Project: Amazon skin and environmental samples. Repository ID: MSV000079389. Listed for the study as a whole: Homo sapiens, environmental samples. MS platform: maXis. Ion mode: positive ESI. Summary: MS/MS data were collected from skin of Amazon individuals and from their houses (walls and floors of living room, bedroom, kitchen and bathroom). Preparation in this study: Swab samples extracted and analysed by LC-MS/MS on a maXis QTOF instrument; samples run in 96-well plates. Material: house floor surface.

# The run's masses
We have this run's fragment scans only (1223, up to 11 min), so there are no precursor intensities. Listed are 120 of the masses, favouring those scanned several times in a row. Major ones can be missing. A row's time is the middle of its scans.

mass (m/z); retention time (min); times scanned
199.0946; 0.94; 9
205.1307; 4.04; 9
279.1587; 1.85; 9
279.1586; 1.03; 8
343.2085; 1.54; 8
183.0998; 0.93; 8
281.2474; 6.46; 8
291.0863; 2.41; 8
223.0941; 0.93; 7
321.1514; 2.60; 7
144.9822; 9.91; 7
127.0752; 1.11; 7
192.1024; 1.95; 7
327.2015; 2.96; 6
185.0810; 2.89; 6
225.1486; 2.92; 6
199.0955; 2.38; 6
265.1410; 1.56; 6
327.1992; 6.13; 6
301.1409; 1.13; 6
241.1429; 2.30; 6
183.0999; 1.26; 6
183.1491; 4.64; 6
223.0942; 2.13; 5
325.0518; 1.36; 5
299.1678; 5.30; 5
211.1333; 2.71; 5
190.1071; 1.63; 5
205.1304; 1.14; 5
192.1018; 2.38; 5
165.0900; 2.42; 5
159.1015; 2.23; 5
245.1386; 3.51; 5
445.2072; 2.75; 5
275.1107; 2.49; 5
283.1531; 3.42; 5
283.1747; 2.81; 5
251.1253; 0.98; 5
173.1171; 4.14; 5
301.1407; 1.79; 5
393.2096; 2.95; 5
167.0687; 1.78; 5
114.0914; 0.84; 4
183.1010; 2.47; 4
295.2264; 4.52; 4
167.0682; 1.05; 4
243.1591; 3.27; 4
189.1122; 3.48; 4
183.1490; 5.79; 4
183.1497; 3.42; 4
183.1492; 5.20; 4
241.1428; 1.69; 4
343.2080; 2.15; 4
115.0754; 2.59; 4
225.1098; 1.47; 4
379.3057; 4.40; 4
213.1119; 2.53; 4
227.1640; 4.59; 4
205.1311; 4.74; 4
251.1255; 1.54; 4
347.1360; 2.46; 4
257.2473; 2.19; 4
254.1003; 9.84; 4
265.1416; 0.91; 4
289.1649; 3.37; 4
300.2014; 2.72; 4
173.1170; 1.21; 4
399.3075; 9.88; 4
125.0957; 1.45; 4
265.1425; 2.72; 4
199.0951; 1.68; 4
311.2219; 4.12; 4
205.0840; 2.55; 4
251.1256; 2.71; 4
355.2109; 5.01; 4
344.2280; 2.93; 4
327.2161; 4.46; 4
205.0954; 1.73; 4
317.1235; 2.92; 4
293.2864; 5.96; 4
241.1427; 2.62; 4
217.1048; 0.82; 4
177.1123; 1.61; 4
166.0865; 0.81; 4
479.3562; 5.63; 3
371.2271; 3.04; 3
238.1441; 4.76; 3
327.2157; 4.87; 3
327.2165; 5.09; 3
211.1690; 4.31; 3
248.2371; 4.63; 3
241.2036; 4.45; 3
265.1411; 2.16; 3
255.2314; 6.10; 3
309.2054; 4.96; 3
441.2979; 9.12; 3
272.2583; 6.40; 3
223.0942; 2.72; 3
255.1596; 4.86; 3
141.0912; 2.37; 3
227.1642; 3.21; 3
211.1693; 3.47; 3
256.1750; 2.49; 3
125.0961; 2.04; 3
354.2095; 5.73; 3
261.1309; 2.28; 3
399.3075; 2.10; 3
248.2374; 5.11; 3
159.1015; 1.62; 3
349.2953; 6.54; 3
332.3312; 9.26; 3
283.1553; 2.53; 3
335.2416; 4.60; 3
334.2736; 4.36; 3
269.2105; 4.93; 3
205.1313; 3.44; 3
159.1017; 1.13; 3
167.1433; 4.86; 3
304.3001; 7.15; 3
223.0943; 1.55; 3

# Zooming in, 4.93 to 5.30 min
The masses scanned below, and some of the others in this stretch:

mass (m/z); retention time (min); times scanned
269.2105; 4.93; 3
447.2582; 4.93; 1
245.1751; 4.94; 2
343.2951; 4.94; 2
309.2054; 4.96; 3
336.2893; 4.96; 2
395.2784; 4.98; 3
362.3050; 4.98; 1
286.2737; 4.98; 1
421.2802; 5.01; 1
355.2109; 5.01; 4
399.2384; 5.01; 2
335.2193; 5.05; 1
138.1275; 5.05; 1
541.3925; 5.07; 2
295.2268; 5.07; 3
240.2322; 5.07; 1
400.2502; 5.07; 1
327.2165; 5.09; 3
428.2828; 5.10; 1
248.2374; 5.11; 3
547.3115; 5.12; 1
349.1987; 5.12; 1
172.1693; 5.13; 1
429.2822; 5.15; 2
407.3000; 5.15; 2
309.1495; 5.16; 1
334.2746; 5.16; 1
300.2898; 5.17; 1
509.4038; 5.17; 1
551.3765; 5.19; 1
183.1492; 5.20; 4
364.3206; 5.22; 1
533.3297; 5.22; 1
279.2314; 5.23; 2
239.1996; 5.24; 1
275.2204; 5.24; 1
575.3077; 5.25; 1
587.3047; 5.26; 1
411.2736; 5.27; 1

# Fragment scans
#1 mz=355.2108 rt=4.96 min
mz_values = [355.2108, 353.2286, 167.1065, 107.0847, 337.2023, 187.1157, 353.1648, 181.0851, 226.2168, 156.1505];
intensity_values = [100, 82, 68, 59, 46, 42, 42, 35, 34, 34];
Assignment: Tentative composition C19H31O6+. This scan alone may not settle the call. Some main peaks are unassigned, so the spectrum may be mixed.

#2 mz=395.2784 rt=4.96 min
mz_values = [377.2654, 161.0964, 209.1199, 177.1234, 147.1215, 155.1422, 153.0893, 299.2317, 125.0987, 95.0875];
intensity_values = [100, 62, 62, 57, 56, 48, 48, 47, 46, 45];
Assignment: The ion is C23H39O5+. This scan alone may not settle the call. Some main peaks are unassigned, so the spectrum may be mixed.

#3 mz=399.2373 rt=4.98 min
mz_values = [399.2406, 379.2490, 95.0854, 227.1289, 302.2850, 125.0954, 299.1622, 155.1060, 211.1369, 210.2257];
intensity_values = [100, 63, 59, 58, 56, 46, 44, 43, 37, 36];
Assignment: Tentative composition C21H35O7+. This scan alone may not settle the call.

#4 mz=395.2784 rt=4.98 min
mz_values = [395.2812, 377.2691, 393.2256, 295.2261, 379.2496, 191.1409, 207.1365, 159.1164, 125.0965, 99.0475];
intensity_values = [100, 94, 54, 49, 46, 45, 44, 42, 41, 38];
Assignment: Tentative composition C23H39O5+. This scan alone may not settle the call.

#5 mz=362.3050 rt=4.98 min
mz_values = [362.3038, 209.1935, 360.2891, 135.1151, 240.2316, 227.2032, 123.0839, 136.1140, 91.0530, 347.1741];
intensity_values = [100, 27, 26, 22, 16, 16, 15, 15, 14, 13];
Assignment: Tentative composition C23H40NO2+.

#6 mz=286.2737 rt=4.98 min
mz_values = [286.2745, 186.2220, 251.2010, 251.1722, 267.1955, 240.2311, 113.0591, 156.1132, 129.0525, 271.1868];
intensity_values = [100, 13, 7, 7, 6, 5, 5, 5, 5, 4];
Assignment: Tentative composition C17H36NO2+.

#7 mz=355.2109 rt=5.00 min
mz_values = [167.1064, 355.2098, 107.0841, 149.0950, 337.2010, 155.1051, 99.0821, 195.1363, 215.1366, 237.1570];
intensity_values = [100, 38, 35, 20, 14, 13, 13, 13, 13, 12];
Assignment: Tentative composition C19H31O6+. This scan alone may not settle the call.

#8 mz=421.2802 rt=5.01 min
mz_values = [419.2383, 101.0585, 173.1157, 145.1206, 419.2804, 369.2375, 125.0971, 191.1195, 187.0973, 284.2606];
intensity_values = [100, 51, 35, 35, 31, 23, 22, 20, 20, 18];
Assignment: Fragments with one fitting formula: 125.0971 C8H13O+.

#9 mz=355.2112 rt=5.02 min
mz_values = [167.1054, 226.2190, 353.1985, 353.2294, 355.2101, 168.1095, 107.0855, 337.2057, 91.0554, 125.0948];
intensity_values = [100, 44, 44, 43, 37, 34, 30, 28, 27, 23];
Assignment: Tentative composition C19H31O6+. This scan alone may not settle the call.

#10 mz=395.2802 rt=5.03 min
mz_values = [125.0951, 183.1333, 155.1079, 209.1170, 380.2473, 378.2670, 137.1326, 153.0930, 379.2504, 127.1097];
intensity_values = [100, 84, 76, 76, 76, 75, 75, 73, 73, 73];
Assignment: Tentative composition C23H39O5+.

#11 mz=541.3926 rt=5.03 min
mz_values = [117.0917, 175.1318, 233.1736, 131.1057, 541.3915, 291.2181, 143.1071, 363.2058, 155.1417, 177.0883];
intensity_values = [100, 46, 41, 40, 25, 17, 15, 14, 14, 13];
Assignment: Tentatively PPG (9), CC(O)COC(C)COC(C)COC(C)COC(C)COC(C)COC(C)COC(C)COC(C)CO or a related isomer (C27H56O10, [M+H]+).
Peak assignments:
  m/z 117.0917 C6H13O2+
  m/z 131.1057 C7H15O2+
  m/z 143.1071 C8H15O2+
  m/z 175.1318 C9H19O3+
  m/z 233.1736 C12H25O4+
  m/z 291.2181 C15H31O5+
  m/z 541.3915 C27H57O10+ precursor
Structure candidates for C27H56O10 [M+H]+, most likely first:
  0.21 PPG (9), CC(O)COC(C)COC(C)COC(C)COC(C)COC(C)COC(C)COC(C)COC(C)CO
  0.79 other

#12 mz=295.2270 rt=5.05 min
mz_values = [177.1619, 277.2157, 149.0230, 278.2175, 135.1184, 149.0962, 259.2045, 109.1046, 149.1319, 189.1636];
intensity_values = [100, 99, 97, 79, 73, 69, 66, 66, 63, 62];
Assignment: The ion is C18H31O3+.

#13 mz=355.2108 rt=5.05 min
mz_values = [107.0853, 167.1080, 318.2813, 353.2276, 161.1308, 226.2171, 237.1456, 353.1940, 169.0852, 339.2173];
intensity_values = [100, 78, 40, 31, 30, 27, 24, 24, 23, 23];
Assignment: Tentative composition C19H31O6+. This scan alone may not settle the call.

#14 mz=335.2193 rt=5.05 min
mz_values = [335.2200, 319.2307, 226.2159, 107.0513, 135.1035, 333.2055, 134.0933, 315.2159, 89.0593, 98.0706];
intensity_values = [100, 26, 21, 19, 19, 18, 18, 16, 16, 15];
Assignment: Tentative composition C18H32NaO4+. This scan alone may not settle the call.

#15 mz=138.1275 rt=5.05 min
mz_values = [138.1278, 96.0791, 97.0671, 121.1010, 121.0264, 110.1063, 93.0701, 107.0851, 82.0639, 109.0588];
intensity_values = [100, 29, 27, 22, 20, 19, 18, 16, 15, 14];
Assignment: Tentative composition C9H16N+.

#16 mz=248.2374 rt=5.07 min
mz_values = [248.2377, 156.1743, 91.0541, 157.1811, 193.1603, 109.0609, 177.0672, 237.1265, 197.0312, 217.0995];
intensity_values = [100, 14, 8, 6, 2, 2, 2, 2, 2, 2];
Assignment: The ion is C17H30N+.

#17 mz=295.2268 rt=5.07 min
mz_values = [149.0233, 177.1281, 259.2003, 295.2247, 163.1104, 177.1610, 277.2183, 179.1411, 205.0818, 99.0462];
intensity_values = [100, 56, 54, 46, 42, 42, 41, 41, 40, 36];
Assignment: The ion is C18H31O3+. Some main peaks are unassigned, so the spectrum may be mixed.

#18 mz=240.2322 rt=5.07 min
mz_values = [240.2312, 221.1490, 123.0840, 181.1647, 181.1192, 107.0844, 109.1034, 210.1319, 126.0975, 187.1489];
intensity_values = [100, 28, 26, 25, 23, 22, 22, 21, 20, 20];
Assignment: Tentative composition C15H30NO+. Some main peaks are unassigned, so the spectrum may be mixed.

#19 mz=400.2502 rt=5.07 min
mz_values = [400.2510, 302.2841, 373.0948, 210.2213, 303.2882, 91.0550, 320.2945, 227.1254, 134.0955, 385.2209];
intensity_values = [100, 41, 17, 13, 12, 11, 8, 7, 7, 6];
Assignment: Precursor loses SO3 to 320.2945. Fragments with one fitting formula: 91.0550 C7H7+. Possible markers: 91.0550 (benzyl or tropylium).

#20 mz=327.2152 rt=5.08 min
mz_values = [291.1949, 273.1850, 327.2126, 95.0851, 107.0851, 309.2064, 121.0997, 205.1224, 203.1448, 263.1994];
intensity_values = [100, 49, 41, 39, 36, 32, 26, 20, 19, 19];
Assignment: The ion is C18H31O5+. This scan alone may not settle the call.

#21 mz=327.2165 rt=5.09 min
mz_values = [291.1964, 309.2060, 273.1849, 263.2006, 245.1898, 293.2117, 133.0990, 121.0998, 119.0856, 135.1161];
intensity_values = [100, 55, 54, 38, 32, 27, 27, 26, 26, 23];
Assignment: The ion is C18H31O5+.
Peak assignments:
  m/z 119.0856 C9H11+
  m/z 135.1161 C10H15+
  m/z 245.1898 C17H25O+
  m/z 263.2006 C17H27O2+ loss of CH2O2 + H2O
  m/z 273.1849 C18H25O2+ loss of 3 H2O
  m/z 291.1964 C18H27O3+ loss of 2 H2O
  m/z 309.2060 C18H29O4+ loss of H2O

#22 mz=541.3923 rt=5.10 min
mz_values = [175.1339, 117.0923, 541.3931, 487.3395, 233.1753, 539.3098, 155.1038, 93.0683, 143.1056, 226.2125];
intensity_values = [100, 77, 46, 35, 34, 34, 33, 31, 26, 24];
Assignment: Tentative composition C27H57O10+. This scan alone may not settle the call.

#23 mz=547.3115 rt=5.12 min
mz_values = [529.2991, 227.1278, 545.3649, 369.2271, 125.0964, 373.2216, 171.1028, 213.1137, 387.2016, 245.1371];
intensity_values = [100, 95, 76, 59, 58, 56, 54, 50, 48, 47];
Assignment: Precursor loses H2O to 529.2991.

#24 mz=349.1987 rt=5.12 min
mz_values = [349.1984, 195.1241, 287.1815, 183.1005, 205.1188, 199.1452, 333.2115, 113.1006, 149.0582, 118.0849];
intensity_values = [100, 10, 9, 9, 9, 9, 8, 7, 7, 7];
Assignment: Tentative composition C18H30NaO5+. Another ion of the same compound would help confirm this.

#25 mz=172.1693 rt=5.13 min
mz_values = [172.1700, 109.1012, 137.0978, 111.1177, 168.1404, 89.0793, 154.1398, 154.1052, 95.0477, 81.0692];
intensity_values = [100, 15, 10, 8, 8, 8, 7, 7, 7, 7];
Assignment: C10H22NO+; most likely C10H21NO as [M+H]+. No structure assigned.

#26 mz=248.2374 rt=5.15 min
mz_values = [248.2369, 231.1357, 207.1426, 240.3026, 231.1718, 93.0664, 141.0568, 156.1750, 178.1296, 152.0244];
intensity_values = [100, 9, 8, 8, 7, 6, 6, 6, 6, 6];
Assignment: Tentative composition C17H30N+.

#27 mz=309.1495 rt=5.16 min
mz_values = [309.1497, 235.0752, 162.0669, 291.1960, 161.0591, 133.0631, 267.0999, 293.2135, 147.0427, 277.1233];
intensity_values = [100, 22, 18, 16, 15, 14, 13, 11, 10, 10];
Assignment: Tentative composition C20H21O3+.

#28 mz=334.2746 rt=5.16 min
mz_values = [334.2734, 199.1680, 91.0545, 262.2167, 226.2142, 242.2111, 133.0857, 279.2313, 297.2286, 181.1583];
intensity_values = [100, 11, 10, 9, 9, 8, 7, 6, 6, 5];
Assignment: The ion is C21H36NO2+.

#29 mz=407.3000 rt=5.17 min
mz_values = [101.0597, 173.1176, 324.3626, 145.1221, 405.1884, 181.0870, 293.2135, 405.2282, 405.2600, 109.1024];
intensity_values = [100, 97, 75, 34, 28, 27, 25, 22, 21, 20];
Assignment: Tentative composition C21H43O7+. This scan alone may not settle the call.

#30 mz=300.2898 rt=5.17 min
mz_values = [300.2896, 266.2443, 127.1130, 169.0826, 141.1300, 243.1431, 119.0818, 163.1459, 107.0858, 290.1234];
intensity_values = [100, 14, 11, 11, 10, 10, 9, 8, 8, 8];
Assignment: Tentative composition C18H38NO2+.

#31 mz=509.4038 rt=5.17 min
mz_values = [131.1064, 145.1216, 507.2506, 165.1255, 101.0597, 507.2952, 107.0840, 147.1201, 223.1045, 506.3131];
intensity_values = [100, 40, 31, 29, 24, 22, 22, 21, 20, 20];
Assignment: Unassigned.

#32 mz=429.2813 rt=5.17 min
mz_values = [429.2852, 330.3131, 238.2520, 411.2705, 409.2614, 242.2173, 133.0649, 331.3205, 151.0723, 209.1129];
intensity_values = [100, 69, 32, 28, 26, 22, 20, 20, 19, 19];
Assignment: Precursor loses H2O to 411.2705.

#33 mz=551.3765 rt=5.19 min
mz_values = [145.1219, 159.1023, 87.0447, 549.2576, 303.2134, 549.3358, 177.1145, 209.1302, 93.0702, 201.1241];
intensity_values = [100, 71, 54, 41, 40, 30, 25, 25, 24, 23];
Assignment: Fragments with one fitting formula: 159.1023 C8H15O3+, 93.0702 C7H9+, 87.0447 C4H7O2+.

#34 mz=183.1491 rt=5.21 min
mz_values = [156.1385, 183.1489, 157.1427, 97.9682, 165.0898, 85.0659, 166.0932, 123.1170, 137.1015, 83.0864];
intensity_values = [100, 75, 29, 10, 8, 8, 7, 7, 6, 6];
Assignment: C10H19N2O+; most likely C10H18N2O as [M+H]+. No structure assigned.
Peak assignments:
  m/z 83.0864 C6H11+
  m/z 123.1170 C9H15+ loss of CH4N2O
  m/z 156.1385 C9H18NO+ loss of HCN
  m/z 183.1489 C10H19N2O+ precursor

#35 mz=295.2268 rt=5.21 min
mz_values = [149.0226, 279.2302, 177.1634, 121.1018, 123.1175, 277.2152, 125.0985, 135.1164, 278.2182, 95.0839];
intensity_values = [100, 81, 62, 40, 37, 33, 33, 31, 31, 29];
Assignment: The ion is C18H31O3+.

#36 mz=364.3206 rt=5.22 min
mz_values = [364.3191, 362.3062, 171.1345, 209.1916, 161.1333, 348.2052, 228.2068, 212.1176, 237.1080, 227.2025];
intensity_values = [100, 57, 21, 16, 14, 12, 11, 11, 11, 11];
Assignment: Tentative composition C23H42NO2+.

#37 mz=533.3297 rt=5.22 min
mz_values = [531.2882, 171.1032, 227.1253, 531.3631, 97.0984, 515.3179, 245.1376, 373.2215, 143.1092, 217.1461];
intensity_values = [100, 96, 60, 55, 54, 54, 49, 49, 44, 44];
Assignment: Tentative composition C27H49O10+. This scan alone may not settle the call.

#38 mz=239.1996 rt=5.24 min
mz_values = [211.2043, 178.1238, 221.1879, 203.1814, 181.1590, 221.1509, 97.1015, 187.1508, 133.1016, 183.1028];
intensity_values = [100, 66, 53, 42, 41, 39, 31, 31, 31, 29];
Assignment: Tentative composition C15H27O2+. Some main peaks are unassigned, so the spectrum may be mixed.

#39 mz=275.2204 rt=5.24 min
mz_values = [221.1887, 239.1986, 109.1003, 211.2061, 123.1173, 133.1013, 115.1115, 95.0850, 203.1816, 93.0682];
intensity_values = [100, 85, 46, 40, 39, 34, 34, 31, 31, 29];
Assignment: The ion is C15H31O4+. This scan alone may not settle the call.

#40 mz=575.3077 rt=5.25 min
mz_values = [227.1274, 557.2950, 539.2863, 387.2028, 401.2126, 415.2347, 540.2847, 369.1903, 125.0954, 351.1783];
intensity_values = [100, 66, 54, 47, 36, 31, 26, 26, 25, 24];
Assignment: Tentative composition C28H47O12+.
Peak assignments:
  m/z 125.0954 C8H13O+
  m/z 227.1274 C12H19O4+
  m/z 351.1783 C19H27O6+
  m/z 369.1903 C19H29O7+
  m/z 387.2028 C19H31O8+
  m/z 415.2347 C21H35O8+
  m/z 539.2863 C28H43O10+ loss of 2 H2O
  m/z 557.2950 C28H45O11+ loss of H2O

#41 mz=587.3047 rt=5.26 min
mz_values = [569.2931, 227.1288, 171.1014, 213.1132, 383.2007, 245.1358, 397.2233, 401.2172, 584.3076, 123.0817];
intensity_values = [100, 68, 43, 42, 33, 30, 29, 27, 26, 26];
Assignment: Precursor loses H2O to 569.2931.

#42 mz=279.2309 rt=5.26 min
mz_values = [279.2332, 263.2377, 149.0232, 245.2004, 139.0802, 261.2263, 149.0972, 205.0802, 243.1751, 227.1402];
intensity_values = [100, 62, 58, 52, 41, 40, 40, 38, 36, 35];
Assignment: Tentative composition C18H31O2+. This scan alone may not settle the call. Some main peaks are unassigned, so the spectrum may be mixed.

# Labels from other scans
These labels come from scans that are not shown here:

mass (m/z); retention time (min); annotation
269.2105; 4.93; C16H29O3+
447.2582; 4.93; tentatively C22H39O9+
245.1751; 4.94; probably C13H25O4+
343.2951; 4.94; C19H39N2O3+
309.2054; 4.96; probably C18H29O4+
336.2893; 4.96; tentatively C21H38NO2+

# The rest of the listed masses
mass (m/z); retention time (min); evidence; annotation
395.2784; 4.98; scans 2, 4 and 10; probably C23H39O5+ (the spectrum may be mixed)
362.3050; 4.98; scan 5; tentatively C23H40NO2+
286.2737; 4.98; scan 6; tentatively C17H36NO2+
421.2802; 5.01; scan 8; not assigned
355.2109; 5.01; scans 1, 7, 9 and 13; tentatively C19H31O6+ (the spectrum may be mixed)
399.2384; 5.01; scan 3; tentatively C21H35O7+
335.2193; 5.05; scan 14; tentatively C18H32NaO4+
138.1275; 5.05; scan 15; tentatively C9H16N+
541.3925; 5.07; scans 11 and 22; tentatively PPG (9) or an isomer, C27H56O10 [M+H]+, usually a lab contaminant
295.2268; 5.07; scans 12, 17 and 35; probably C18H31O3+
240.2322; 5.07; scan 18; tentatively C15H30NO+ (the spectrum may be mixed)
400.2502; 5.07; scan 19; not assigned
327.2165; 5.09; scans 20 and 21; probably C18H31O5+
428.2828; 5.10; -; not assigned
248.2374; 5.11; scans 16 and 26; probably C17H30N+
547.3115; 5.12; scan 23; not assigned
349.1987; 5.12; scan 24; tentatively C18H30NaO5+
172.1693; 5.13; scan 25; probably C10H21NO [M+H]+
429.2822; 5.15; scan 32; not assigned
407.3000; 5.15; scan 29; tentatively C21H43O7+
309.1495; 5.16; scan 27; tentatively C20H21O3+
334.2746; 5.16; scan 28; probably C21H36NO2+
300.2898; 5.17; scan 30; tentatively C18H38NO2+
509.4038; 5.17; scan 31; not assigned
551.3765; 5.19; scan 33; not assigned
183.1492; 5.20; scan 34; probably C10H18N2O [M+H]+
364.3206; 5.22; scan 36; tentatively C23H42NO2+
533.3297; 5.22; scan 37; tentatively C27H49O10+
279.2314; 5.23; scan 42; tentatively C18H31O2+ (the spectrum may be mixed)
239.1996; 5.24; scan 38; tentatively C15H27O2+ (the spectrum may be mixed)
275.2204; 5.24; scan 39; probably C15H31O4+
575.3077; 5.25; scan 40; tentatively C28H47O12+
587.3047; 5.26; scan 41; not assigned
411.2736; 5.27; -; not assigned